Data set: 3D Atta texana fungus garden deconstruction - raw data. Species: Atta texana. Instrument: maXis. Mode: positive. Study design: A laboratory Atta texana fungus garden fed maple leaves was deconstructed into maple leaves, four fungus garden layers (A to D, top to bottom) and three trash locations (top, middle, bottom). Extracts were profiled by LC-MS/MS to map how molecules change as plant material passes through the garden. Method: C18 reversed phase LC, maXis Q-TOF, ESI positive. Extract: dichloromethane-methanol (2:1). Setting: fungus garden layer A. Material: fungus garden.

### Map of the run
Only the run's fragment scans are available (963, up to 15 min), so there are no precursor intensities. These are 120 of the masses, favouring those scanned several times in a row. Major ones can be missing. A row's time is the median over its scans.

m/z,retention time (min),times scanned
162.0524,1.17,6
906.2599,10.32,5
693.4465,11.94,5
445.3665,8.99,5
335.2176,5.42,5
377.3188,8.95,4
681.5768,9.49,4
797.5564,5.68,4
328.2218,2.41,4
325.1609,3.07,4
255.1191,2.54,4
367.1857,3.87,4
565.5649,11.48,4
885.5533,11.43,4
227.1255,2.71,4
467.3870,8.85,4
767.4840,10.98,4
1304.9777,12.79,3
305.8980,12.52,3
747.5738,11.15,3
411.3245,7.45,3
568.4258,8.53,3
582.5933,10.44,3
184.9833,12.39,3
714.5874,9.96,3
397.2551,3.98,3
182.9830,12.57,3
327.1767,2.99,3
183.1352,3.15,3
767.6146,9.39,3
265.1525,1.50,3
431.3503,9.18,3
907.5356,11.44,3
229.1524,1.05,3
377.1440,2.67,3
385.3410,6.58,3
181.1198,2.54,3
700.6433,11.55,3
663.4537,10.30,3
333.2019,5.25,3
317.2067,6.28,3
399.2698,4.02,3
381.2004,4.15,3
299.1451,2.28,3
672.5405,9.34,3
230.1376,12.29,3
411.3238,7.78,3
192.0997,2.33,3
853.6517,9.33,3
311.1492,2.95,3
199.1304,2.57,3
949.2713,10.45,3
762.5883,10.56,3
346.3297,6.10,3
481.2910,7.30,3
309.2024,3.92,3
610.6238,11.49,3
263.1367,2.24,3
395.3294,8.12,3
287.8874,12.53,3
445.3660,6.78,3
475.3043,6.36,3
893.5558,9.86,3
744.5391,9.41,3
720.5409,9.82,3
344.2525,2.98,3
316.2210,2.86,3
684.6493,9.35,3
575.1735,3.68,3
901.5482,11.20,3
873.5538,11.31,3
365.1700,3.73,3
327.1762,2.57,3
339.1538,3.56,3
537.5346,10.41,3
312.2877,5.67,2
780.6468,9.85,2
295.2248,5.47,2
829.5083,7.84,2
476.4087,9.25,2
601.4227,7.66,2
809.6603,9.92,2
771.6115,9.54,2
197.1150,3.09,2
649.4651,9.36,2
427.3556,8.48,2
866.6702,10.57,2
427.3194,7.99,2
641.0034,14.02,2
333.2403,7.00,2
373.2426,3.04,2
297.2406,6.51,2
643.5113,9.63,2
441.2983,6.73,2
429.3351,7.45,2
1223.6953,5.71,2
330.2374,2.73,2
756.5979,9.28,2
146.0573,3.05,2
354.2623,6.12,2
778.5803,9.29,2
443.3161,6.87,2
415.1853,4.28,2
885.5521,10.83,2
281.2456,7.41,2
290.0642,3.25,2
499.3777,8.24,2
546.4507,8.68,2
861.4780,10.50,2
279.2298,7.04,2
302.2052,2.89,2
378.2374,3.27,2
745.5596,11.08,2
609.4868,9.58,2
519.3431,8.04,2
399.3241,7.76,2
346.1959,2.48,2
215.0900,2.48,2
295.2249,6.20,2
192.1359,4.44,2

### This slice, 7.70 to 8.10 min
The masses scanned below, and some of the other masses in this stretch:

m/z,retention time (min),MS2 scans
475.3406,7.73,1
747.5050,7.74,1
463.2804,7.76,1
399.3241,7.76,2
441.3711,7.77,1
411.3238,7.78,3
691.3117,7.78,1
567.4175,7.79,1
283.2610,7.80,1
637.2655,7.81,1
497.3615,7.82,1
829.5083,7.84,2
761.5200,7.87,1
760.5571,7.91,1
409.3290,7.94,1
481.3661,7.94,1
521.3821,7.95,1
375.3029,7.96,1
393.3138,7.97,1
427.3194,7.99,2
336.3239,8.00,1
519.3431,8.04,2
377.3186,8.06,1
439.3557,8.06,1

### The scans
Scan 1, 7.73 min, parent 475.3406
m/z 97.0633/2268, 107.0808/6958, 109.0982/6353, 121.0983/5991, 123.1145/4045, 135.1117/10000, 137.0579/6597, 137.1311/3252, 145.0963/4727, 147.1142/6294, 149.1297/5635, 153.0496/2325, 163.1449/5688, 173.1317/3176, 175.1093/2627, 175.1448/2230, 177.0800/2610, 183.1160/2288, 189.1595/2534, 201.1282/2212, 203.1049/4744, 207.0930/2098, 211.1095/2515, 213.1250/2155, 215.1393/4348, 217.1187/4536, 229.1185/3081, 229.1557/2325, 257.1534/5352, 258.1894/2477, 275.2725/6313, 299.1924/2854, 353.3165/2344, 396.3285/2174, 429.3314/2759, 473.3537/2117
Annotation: Best ion formula, uncertain: C29H47O5+. This scan alone may not settle the call. Much of the strong signal is not assigned to this ion.

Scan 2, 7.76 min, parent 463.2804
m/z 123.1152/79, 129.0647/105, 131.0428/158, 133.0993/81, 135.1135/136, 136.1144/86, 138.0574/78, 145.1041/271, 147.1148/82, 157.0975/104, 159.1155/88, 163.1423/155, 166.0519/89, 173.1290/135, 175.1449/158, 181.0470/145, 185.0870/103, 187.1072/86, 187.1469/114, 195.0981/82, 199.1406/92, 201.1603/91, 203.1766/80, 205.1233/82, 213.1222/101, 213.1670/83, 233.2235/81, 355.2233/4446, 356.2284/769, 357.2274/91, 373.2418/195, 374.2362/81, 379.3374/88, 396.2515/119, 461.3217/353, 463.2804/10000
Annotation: Best ion formula, uncertain: C28H40NaO4+. This scan alone may not settle the call.
Structure candidates for C28H40O4 [M+Na]+, most likely first: Jiangxienone, CC(C)C(C)C=CC(C)C1CCC2C(=CC(=O)OC3(C)CCC=CC3=O)C(=O)CCC21C 0.27; CC(C)C(C)CCC(C)C1C=CC2C(=CC(=O)OC3(C)CCC=CC3=O)C(=O)CCC21C (in silico) 0.05; not listed 0.68
Annotated peaks: m/z 463.2804 C28H40NaO4+ (precursor); m/z 355.2233 C21H32NaO3+

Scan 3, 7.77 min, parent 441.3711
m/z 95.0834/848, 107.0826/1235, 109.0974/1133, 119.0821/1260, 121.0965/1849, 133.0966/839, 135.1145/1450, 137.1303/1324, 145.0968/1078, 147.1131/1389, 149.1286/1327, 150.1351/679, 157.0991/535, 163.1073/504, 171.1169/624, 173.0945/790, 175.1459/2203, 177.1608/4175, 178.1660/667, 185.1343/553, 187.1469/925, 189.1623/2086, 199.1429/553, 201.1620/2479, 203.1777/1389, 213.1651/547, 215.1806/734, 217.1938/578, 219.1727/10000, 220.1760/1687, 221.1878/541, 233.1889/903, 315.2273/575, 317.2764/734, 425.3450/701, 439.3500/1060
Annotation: The ion is C30H49O2+. This scan alone may not settle the call. Much of the strong signal is not assigned to this ion.

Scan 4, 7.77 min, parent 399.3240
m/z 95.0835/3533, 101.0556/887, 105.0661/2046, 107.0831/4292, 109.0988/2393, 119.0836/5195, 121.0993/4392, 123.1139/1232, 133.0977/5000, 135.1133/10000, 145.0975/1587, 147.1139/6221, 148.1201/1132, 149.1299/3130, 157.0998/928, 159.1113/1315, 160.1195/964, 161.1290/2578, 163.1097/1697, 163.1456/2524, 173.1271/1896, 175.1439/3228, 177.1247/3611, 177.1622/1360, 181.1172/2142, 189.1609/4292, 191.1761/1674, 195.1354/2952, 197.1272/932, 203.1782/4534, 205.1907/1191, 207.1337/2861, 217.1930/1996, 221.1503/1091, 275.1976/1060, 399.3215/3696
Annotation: Best ion formula, uncertain: C27H43O2+. This scan alone may not settle the call. Much of the strong signal is not assigned to this ion.

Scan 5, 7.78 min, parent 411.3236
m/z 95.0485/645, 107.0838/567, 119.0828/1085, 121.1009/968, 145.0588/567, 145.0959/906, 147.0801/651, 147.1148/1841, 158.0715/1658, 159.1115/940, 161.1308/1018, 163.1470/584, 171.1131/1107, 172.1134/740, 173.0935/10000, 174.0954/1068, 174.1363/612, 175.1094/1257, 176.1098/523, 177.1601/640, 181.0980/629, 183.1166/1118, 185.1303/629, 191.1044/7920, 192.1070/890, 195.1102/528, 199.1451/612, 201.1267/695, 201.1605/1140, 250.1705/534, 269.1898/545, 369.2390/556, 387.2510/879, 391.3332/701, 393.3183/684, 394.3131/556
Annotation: Best ion formula, uncertain: C28H43O2+. Much of the strong signal is not assigned to this ion.

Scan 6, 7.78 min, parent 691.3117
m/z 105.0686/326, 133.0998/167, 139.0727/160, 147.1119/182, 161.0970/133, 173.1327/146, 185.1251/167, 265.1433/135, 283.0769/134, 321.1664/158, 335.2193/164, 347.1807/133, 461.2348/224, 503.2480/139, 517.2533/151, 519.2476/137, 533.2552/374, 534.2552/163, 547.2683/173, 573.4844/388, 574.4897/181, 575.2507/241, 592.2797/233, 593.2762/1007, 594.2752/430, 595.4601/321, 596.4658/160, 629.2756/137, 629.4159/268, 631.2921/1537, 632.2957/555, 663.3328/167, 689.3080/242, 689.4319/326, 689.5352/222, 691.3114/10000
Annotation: Mass differences fit C2H4O2 to 631.2921. Low-mass fragments fit 173.1327 C13H17+, 147.1119 C6H15N2O2+. No confident formula. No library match.

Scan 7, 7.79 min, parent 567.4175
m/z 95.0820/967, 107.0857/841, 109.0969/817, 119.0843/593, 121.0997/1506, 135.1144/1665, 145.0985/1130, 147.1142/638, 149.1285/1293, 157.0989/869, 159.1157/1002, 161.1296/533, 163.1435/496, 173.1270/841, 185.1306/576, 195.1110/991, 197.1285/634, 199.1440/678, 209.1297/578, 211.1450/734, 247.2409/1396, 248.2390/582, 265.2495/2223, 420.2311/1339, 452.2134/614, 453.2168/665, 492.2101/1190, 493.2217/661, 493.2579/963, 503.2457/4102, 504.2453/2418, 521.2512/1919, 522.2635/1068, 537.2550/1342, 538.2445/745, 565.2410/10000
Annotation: The ion is C40H55O2+. This scan alone may not settle the call. Much of the strong signal is not assigned to this ion.

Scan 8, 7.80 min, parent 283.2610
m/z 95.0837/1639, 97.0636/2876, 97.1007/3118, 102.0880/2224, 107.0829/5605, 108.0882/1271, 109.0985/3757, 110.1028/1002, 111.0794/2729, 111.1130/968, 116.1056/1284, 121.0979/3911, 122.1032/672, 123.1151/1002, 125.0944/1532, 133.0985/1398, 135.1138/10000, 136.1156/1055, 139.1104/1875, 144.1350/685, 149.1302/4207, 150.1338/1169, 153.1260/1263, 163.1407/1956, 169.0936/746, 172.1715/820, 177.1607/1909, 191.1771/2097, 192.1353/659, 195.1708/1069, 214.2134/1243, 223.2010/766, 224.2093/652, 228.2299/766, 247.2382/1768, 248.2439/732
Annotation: The ion is C18H35O2+. This scan alone may not settle the call. Much of the strong signal is not assigned to this ion.

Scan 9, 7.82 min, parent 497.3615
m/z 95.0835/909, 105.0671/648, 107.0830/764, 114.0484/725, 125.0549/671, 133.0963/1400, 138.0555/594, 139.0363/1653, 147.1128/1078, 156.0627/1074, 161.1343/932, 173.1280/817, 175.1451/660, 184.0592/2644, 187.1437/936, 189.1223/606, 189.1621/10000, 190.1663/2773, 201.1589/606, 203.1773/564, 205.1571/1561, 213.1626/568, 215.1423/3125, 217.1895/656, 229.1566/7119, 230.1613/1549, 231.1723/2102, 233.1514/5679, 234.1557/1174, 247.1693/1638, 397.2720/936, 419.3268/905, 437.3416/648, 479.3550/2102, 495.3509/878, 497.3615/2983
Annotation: The ion is C32H49O4+. This scan alone may not settle the call.

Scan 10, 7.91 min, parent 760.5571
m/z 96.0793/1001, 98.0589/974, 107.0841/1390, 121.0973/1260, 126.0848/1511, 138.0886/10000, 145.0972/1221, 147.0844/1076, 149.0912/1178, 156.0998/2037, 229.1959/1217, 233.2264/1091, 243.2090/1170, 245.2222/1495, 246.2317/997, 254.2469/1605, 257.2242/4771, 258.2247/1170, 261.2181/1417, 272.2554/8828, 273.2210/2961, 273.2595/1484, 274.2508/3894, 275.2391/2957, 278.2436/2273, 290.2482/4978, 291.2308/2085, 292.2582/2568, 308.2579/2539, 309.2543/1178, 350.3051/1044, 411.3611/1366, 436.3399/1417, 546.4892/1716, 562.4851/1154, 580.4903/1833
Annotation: Low-mass fragments fit 149.0912 C5H13N2O3+, 145.0972 C6H13N2O2+, 121.0973 C4H13N2O2+. No confident formula. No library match.

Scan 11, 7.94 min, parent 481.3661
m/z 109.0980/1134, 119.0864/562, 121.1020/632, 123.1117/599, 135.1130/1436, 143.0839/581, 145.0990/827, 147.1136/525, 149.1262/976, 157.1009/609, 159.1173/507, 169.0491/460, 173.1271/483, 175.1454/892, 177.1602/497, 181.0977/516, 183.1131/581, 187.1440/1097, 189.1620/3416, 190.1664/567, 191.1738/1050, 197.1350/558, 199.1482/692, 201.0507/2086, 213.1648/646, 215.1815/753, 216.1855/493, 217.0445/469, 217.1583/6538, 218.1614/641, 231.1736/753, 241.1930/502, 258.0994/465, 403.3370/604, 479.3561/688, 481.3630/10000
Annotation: Low-mass fragments fit 159.1173 C12H15+, 157.1009 C12H13+, 135.1130 C5H15N2O2+. No confident formula. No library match.

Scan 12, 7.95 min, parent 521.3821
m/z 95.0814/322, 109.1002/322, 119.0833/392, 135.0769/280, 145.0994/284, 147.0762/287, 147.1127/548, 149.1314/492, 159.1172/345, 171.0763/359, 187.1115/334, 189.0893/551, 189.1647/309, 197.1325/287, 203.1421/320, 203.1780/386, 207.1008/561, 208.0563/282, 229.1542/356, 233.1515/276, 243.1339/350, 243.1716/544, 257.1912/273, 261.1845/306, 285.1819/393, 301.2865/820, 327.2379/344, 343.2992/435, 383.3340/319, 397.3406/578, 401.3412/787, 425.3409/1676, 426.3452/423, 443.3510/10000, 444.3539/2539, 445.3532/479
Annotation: Ion C31H53O6+, likely [M+H]+ of C31H52O6; structure open.
Structure candidates for C31H52O6 [M+H]+, most likely first: CC(=O)OC1CC(C)C(O)(CCC2=CC(=O)OC2)C2(CCCC(C)CCC(C)C)C(O)CCC(C)(C)C12 0.17; not listed 0.83
Annotated peaks: m/z 443.3510 C29H47O3+ (C2H6O3 lost); m/z 425.3409 C29H45O2+; m/z 401.3412 C27H45O2+; m/z 343.2992 C24H39O+; m/z 207.1008 C12H15O3+; m/z 149.1314 C11H17+

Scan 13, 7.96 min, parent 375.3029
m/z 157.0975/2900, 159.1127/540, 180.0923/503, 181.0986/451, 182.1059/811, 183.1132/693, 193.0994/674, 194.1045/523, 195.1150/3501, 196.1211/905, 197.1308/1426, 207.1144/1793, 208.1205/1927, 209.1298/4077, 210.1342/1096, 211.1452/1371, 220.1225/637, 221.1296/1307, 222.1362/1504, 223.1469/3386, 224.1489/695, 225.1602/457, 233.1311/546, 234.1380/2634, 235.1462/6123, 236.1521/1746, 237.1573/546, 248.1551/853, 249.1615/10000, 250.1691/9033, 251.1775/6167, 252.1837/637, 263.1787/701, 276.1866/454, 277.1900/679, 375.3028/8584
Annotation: Best ion formula, uncertain: C28H39+. This scan alone may not settle the call.

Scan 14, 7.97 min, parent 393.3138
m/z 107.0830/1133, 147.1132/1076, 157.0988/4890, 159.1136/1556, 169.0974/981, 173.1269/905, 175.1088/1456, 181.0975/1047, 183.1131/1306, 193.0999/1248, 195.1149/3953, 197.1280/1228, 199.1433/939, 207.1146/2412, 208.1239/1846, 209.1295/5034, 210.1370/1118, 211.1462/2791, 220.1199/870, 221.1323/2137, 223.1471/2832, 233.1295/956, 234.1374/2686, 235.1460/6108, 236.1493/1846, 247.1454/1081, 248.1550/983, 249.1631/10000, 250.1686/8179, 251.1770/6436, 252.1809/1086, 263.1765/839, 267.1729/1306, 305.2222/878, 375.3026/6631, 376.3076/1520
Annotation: Best ion formula, uncertain: C28H41O+. Another ion of the same compound would help confirm this.

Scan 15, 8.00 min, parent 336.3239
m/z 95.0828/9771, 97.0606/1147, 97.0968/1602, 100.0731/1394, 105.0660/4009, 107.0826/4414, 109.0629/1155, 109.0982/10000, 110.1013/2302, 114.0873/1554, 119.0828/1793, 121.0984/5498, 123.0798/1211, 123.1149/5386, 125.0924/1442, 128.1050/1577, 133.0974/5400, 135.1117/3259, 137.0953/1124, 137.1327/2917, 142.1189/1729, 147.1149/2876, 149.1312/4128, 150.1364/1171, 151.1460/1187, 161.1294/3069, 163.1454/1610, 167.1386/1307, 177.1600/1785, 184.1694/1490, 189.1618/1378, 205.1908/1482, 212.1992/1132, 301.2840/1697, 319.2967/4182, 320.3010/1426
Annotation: Best ion formula, uncertain: C22H42NO+. This scan alone may not settle the call. Much of the strong signal is not assigned to this ion.

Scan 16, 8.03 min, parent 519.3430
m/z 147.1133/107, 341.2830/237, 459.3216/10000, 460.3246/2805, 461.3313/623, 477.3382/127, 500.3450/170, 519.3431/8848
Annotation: The ion is C32H48NaO4+. Another ion of the same compound would help confirm this.
Annotated peaks: m/z 519.3431 C32H48NaO4+ (precursor); m/z 459.3216 C30H44NaO2+ (C2H4O2 lost)

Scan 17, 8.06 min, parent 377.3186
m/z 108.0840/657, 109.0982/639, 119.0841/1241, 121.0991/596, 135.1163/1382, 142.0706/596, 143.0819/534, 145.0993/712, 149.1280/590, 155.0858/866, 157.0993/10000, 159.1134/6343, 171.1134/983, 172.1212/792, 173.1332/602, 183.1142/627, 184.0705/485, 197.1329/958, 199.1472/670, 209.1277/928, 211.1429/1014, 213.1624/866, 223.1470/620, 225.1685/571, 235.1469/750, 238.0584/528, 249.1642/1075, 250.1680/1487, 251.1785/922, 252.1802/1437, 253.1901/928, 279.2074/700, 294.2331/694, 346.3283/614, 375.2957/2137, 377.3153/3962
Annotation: Best ion formula, uncertain: C28H41+. This scan alone may not settle the call. Much of the strong signal is not assigned to this ion.

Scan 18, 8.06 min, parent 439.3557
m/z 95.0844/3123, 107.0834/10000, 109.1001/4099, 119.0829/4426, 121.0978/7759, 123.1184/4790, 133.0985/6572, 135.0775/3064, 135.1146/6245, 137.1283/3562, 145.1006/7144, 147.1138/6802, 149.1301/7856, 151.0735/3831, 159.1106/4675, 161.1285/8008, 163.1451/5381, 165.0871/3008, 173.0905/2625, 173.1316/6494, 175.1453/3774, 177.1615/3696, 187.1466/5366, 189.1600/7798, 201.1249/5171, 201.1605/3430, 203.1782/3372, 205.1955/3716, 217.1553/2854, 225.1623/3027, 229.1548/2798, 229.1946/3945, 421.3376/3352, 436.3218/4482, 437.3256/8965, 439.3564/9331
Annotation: The ion is C30H47O2+. Much of the strong signal is not assigned to this ion.

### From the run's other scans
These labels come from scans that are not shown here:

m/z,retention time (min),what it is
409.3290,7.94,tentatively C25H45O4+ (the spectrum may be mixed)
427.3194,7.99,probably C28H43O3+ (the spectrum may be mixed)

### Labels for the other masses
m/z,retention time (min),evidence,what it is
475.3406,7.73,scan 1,tentatively C29H47O5+ (the spectrum may be mixed)
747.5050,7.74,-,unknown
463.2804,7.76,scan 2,tentatively C28H40NaO4+
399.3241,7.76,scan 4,tentatively C27H43O2+ (the spectrum may be mixed)
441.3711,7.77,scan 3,probably C30H49O2+ (the spectrum may be mixed)
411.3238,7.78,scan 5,tentatively C28H43O2+ (the spectrum may be mixed)
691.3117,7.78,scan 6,unknown
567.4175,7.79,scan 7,probably C40H55O2+ (the spectrum may be mixed)
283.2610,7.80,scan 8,probably C18H35O2+ (the spectrum may be mixed)
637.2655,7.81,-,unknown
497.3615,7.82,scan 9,probably C32H49O4+
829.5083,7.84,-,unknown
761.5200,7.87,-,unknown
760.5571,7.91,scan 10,unknown
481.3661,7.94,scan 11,unknown
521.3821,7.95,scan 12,probably C31H52O6 [M+H]+
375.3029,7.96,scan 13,tentatively C28H39+
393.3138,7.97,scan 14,tentatively C28H41O+
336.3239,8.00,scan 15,tentatively C22H42NO+ (the spectrum may be mixed)
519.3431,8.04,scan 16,probably C32H48NaO4+
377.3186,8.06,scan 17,tentatively C28H41+ (the spectrum may be mixed)
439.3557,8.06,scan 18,probably C30H47O2+ (the spectrum may be mixed)